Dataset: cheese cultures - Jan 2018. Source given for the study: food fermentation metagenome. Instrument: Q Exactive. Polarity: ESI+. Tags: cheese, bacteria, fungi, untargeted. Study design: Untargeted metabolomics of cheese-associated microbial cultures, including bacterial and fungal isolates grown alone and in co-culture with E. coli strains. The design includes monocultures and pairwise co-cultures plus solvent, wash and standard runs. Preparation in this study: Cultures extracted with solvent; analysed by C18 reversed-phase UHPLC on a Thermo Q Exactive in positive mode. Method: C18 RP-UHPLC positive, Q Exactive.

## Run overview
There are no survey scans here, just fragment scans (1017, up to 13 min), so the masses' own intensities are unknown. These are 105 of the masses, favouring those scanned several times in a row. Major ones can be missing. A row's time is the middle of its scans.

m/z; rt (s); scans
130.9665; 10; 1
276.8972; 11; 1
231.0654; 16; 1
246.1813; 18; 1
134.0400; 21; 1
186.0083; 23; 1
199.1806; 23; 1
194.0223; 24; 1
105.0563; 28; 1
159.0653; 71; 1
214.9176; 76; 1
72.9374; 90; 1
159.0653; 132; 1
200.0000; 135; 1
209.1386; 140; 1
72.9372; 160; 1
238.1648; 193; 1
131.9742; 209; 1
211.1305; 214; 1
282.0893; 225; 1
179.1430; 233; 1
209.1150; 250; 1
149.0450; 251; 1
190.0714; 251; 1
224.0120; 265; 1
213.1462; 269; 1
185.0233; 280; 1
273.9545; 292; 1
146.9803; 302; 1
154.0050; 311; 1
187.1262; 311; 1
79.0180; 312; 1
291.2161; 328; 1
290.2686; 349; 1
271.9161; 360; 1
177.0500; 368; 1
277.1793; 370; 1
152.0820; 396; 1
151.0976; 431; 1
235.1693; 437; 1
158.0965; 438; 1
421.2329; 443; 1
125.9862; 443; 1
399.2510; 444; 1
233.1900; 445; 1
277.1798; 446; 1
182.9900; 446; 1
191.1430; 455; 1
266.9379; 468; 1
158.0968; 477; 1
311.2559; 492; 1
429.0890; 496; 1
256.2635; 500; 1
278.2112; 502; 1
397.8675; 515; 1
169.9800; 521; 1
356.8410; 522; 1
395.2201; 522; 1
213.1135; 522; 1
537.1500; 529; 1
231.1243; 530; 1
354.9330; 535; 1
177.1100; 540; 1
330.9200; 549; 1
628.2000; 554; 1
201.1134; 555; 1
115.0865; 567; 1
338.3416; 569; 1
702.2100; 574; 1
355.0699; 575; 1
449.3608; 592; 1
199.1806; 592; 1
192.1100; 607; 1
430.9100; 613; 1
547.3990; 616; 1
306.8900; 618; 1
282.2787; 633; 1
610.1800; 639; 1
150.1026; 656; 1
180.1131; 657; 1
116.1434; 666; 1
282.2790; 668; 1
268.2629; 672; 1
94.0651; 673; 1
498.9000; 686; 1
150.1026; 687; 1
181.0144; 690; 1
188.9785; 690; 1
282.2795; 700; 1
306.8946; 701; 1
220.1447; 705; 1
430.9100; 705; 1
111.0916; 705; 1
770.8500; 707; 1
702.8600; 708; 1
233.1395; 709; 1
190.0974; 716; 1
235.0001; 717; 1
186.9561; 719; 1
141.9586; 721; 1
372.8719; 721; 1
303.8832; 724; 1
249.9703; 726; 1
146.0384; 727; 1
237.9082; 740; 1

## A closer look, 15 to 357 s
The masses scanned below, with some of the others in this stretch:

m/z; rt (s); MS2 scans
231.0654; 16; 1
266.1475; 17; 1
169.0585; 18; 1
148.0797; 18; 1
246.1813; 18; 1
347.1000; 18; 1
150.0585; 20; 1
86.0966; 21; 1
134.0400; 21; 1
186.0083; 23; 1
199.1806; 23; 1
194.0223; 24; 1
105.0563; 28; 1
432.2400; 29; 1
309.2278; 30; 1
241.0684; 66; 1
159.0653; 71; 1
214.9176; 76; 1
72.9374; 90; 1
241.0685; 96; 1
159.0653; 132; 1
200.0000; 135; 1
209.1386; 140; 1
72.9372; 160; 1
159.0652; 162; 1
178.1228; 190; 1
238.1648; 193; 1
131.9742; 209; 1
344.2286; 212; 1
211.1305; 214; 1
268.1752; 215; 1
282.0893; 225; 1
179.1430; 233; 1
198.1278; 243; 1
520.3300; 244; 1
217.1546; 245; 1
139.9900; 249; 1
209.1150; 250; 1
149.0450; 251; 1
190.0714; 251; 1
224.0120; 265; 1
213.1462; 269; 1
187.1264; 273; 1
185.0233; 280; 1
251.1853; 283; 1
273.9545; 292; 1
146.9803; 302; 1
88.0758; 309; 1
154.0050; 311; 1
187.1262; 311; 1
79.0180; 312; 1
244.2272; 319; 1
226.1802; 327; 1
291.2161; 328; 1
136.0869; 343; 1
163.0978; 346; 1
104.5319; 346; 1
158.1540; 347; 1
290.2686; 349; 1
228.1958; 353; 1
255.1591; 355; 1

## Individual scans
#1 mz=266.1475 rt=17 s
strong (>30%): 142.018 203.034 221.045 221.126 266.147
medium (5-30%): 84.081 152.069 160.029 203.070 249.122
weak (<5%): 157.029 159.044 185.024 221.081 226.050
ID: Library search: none. Formula: undetermined. Precursor loses NH3 to 249.122, CH3NO to 221.126.

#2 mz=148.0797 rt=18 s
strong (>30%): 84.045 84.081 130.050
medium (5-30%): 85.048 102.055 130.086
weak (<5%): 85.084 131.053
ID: Likely Glutamine, NC(=O)CCC(N)C(=O)O (C5H10N2O3, [M+H]+). Likely class: Carboxylic acids and derivatives. The selected precursor is its M+1 isotope peak.

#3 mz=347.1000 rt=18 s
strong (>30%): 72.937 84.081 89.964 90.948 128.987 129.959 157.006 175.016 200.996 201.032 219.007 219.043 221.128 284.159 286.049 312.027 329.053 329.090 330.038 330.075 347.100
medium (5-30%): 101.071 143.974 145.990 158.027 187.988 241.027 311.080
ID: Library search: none. Ranked ion formulas (unconfirmed): C13H20N2O7P+, score 0.85; C12H19N4O6S+, score 0.14. The first would be C13H19N2O7P as [M+H]+. Under C13H20N2O7P+: fragments: 330.075 C13H17NO7P+, 329.090 C13H18N2O6P+, 311.080 C13H16N2O5P+, 286.049 C11H13NO6P+, 241.027 C10H10O5P+, 221.128 C12H17N2O2+, 219.043 C8H12O5P+, 219.007 C7H8O6P+, 201.032 C8H10O4P+, 200.996 C7H6O5P+, 175.016 C6H8O4P+, 157.006 C6H6O3P+, 101.071 C4H9N2O+, 84.081 C5H10N+. Precursor loses H2O to 329.090, 2 H2O to 311.080.

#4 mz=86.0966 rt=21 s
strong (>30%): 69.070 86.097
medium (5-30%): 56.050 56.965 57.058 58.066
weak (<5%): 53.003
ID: Composition C5H12N+; not identified further.
Peaks:
m/z 86.097 precursor
m/z 69.070 C5H9+ (loss of NH3)
m/z 58.066 C3H8N+ (loss of C2H4)
m/z 56.050 C3H6N+ (loss of C2H6)

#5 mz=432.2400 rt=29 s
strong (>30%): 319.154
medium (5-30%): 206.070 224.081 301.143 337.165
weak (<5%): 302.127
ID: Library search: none. Formula: undetermined.

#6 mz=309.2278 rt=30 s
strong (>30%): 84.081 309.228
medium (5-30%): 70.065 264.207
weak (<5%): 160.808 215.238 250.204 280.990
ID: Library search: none. Ranked ion formulas (unconfirmed): C16H29N4O2+, score 0.33. Precursor loses CH3NO to 264.207.

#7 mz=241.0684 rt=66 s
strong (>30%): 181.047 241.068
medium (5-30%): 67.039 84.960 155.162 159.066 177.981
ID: triacetin, CC(=O)OCC(COC(C)=O)OC(C)=O or a close isomer (C9H14O6, [M+Na]+).
Peaks:
m/z 241.068 precursor
m/z 181.047 C7H10NaO4+ (loss of C2H4O2)
m/z 159.066 C7H11O4+ (loss of C2H3NaO2)
Structure candidates for C9H14O6 [M+Na]+, most likely first:
triacetin, CC(=O)OCC(COC(C)=O)OC(C)=O (0.44)
other (0.56)

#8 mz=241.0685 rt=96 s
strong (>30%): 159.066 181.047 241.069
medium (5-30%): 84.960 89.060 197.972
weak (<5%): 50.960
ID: triacetin, CC(=O)OCC(COC(C)=O)OC(C)=O or a close isomer (C9H14O6, [M+Na]+).
Peaks:
m/z 241.069 precursor
m/z 181.047 C7H10NaO4+ (loss of C2H4O2)
m/z 159.066 C7H11O4+ (loss of C2H3NaO2)
m/z 89.060 C4H9O2+
Structure candidates for C9H14O6 [M+Na]+, most likely first:
triacetin, CC(=O)OCC(COC(C)=O)OC(C)=O (0.45)
other (0.55)

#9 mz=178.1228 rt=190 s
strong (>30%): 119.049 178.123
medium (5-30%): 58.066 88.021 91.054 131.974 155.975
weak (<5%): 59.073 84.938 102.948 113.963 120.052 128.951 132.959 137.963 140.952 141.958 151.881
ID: Composition C11H16NO+; not identified further.
Peaks:
m/z 178.123 precursor
m/z 119.049 C8H7O+ (loss of C3H9N)
m/z 91.054 C7H7+ (loss of C4H9NO)
m/z 58.066 C3H8N+
Structure candidates for C11H16NO [M]+, most likely first:
trimethyl(phenacyl)azanium, C[N+](C)(C)CC(=O)c1ccccc1 (0.23)
(3-formylphenyl)methyl-trimethylazanium, C[N+](C)(C)Cc1cccc(C=O)c1 (0.18)
(2-formylphenyl)methyl-trimethylazanium, C[N+](C)(C)Cc1ccccc1C=O (0.17)
(4-formylphenyl)methyl-trimethylazanium, C[N+](C)(C)Cc1ccc(C=O)cc1 (0.04)
other (0.38)

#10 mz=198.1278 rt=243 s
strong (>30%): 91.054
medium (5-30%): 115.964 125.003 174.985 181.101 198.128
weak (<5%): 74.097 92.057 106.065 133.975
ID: Composition C14H16N+; not identified further. Likely class: Benzene and substituted derivatives.
Peaks:
m/z 198.128 precursor
m/z 181.101 C14H13+ (loss of NH3)
m/z 91.054 C7H7+

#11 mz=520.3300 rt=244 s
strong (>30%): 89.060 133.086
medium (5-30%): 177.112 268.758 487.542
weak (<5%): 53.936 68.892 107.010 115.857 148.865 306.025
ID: C22H46O12, seen as [M+NH4]+; assigned to undecaethylene glycol, OCCOCCOCCOCCOCCOCCOCCOCCOCCOCCOCCO. Likely class: Organooxygen compounds.
Peaks:
m/z 177.112 C8H17O4+ (*CCOCCOCCOCCO)
m/z 133.086 C6H13O3+ (*CCOCCOCCO)
m/z 89.060 C4H9O2+ (*CCOCCO)
Structure candidates for C22H46O12 [M+NH4]+, most likely first:
undecaethylene glycol, OCCOCCOCCOCCOCCOCCOCCOCCOCCOCCOCCO (0.93)
other (0.07)

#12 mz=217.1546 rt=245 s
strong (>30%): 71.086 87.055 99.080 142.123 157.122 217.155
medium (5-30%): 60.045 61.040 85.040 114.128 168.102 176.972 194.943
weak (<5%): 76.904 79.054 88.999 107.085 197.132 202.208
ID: C10H21N2O3+; most likely C10H20N2O3 as [M+H]+. No structure assigned.
Peaks:
m/z 217.155 precursor
m/z 168.102 C9H14NO2+
m/z 157.122 C9H17O2+ (loss of CH4N2O)
m/z 142.123 C8H16NO+ (loss of C2H5NO2)
m/z 114.128 C7H16N+
m/z 107.085 C8H11+
m/z 99.080 C6H11O+
m/z 87.055 C3H7N2O+
m/z 85.040 C3H5N2O+
m/z 79.054 C6H7+
m/z 71.086 C5H11+
m/z 60.045 C2H6NO+

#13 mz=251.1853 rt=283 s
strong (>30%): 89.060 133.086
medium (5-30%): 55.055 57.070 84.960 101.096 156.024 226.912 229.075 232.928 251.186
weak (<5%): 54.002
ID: Formula C12H26O5, ion [M+H]+. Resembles Tetraethyleneglycol monobutyl ether (CCCCOCCOCCOCCOCCO) but not peak for peak; possibly an isomer.
Peaks:
m/z 251.186 precursor
m/z 133.086 C6H13O3+
m/z 101.096 C6H13O+
m/z 89.060 C4H9O2+
m/z 57.070 C4H9+
m/z 55.055 C4H7+

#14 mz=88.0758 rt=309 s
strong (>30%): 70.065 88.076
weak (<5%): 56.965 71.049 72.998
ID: C4H10NO+; most likely C4H9NO as [M+H]+. No structure assigned.
Peaks:
m/z 88.076 precursor
m/z 71.049 C4H7O+ (loss of NH3)
m/z 70.065 C4H8N+ (loss of H2O)
Structure candidates for C4H9NO [M+H]+, most likely first:
3-iminobutan-2-ol, CC(=N)C(C)O (0.13)
4-iminobutan-2-ol, CC(O)CC=N (0.08)
4-iminobutan-1-ol, N=CCCCO (0.05)
other (0.74)

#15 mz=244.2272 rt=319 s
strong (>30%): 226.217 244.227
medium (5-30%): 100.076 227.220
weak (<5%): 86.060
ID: C14H30NO2+; most likely C14H29NO2 as [M+H]+. No structure assigned.
Peaks:
m/z 244.227 precursor
m/z 226.217 C14H28NO+ (loss of H2O)
m/z 100.076 C5H10NO+
m/z 86.060 C4H8NO+

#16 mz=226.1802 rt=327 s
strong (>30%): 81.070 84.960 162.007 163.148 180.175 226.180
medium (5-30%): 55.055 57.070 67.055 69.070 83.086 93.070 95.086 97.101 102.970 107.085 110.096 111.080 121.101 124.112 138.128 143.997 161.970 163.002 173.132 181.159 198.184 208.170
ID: Composition C13H24NO2+; not identified further.
Peaks:
m/z 226.180 precursor
m/z 208.170 C13H22NO+ (loss of H2O)
m/z 198.184 C12H24NO+ (loss of CO)
m/z 181.159 C12H21O+ (loss of CH3NO)
m/z 180.175 C12H22N+ (loss of CH2O2)
m/z 173.132 C13H17+ (loss of 2 H2O + NH3)
m/z 163.148 C12H19+ (loss of CH5NO2)
m/z 138.128 C9H16N+ (loss of C4H8O2)
m/z 124.112 C8H14N+
m/z 121.101 C9H13+
m/z 111.080 C7H11O+
m/z 110.096 C7H12N+
m/z 107.085 C8H11+
m/z 97.101 C7H13+
m/z 95.086 C7H11+
m/z 93.070 C7H9+
m/z 83.086 C6H11+
m/z 81.070 C6H9+
m/z 69.070 C5H9+
m/z 67.055 C5H7+
m/z 57.070 C4H9+
m/z 55.055 C4H7+

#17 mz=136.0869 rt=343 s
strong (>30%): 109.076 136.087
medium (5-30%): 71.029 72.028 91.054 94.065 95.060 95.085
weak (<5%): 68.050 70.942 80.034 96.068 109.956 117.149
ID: Composition C7H10N3+; not identified further.
Peaks:
m/z 136.087 precursor
m/z 109.076 C6H9N2+ (loss of HCN)
m/z 95.060 C5H7N2+ (loss of C2H3N)
m/z 94.065 C6H8N+ (loss of CH2N2)
m/z 68.050 C4H6N+ (loss of C3H4N2)

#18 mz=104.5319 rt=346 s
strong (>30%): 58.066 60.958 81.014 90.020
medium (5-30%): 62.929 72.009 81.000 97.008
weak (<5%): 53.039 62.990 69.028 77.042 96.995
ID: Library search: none. Formula: undetermined.

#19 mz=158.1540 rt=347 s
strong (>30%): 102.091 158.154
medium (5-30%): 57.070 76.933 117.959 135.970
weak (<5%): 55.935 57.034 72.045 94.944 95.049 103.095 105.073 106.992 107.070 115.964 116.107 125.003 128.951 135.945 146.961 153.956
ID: C9H20NO+; most likely C9H19NO as [M+H]+. No structure assigned.
Peaks:
m/z 158.154 precursor
m/z 102.091 C5H12NO+ (loss of C4H8)
m/z 72.045 C3H6NO+ (loss of C6H14)
m/z 57.070 C4H9+
m/z 57.034 C3H5O+

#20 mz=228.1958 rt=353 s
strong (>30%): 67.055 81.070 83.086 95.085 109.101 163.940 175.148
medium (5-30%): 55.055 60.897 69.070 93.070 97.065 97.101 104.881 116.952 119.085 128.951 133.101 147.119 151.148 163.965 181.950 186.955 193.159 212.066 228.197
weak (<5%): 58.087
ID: Composition C13H26NO2+; not identified further.
Peaks:
m/z 228.197 precursor
m/z 193.159 C13H21O+ (loss of H2O + NH3)
m/z 175.148 C13H19+ (loss of 2 H2O + NH3)
m/z 151.148 C11H19+ (loss of C2H7NO2)
m/z 133.101 C10H13+
m/z 119.085 C9H11+
m/z 109.101 C8H13+
m/z 97.101 C7H13+
m/z 97.065 C6H9O+
m/z 95.085 C7H11+
m/z 93.070 C7H9+
m/z 83.086 C6H11+
m/z 81.070 C6H9+
m/z 69.070 C5H9+
m/z 67.055 C5H7+
m/z 55.055 C4H7+

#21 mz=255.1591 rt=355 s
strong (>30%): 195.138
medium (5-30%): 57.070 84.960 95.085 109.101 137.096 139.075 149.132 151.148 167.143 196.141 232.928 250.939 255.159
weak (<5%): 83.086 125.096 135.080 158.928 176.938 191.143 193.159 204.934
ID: Composition C14H23O4+; not identified further.
Peaks:
m/z 255.159 precursor
m/z 195.138 C12H19O2+ (loss of C2H4O2)
m/z 193.159 C13H21O+ (loss of CH2O3)
m/z 191.143 C13H19O+ (loss of CH2O2 + H2O)
m/z 167.143 C11H19O+ (loss of C3H4O3)
m/z 151.148 C11H19+
m/z 149.132 C11H17+
m/z 139.075 C8H11O2+
m/z 137.096 C9H13O+
m/z 135.080 C9H11O+
m/z 125.096 C8H13O+
m/z 109.101 C8H13+
m/z 95.085 C7H11+
m/z 57.070 C4H9+

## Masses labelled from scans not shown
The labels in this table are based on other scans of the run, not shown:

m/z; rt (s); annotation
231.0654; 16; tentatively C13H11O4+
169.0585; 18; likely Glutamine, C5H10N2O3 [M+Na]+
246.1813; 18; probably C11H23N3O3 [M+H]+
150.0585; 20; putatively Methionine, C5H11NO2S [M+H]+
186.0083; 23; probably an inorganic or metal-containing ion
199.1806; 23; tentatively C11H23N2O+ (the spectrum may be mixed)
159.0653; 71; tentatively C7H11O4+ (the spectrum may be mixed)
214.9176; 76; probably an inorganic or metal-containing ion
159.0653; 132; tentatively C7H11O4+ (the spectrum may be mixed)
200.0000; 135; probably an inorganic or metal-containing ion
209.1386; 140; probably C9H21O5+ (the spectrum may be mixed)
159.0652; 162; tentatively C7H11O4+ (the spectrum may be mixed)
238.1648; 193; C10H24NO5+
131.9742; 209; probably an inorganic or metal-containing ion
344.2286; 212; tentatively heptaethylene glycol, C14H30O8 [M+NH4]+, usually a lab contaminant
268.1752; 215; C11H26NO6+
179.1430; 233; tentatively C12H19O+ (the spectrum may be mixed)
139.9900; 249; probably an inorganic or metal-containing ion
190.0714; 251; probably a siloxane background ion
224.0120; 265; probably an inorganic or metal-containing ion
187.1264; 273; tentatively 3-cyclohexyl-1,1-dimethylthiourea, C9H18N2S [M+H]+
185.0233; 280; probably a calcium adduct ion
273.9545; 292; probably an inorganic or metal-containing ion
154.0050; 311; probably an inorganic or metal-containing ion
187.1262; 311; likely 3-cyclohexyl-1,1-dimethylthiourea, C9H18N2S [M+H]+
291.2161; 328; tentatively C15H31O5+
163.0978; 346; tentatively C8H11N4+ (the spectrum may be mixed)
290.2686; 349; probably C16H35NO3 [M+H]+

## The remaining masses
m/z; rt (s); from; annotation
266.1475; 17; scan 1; unknown
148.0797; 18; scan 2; perhaps an isotope peak of C5H11N2O3+
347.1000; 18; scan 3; unknown
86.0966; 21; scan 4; C5H12N+
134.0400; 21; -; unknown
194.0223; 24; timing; probably [M+2Na-H]+ of the molecule that gives 150.0585 (putatively Methionine)
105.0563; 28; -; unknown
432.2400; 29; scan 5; unknown
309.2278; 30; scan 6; unknown
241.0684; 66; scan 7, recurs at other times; triacetin or an isomer, C9H14O6 [M+Na]+ (perhaps background, or a peak's tail)
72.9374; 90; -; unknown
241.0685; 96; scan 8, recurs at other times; triacetin or an isomer, C9H14O6 [M+Na]+ (perhaps background, or a peak's tail)
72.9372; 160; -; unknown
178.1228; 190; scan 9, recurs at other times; C11H16NO+ (perhaps background, or a peak's tail)
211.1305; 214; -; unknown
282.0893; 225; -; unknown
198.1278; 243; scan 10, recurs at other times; C14H16N+ (perhaps background, or a peak's tail)
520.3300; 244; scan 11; undecaethylene glycol, C22H46O12 [M+NH4]+, usually a lab contaminant
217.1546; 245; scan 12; probably C10H20N2O3 [M+H]+
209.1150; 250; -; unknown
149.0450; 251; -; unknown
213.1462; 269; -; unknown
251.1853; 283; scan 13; tentatively Tetraethyleneglycol monobutyl ether or an isomer, C12H26O5 [M+H]+, usually a lab contaminant
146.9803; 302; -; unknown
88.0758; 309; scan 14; probably C4H9NO [M+H]+
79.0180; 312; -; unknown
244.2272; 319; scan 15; probably C14H29NO2 [M+H]+
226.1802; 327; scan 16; C13H24NO2+
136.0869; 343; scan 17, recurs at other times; C7H10N3+ (perhaps background, or a peak's tail)
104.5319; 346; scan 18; unknown
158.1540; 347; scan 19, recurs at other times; probably C9H19NO [M+H]+ (perhaps background, or a peak's tail)
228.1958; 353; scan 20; C13H26NO2+
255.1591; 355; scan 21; C14H23O4+

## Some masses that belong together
- At 20 s, 2 masses probably come from one molecule, putatively Methionine (C5H11NO2S): 150.0585 [M+H]+ and 194.0223 [M+2Na-H]+.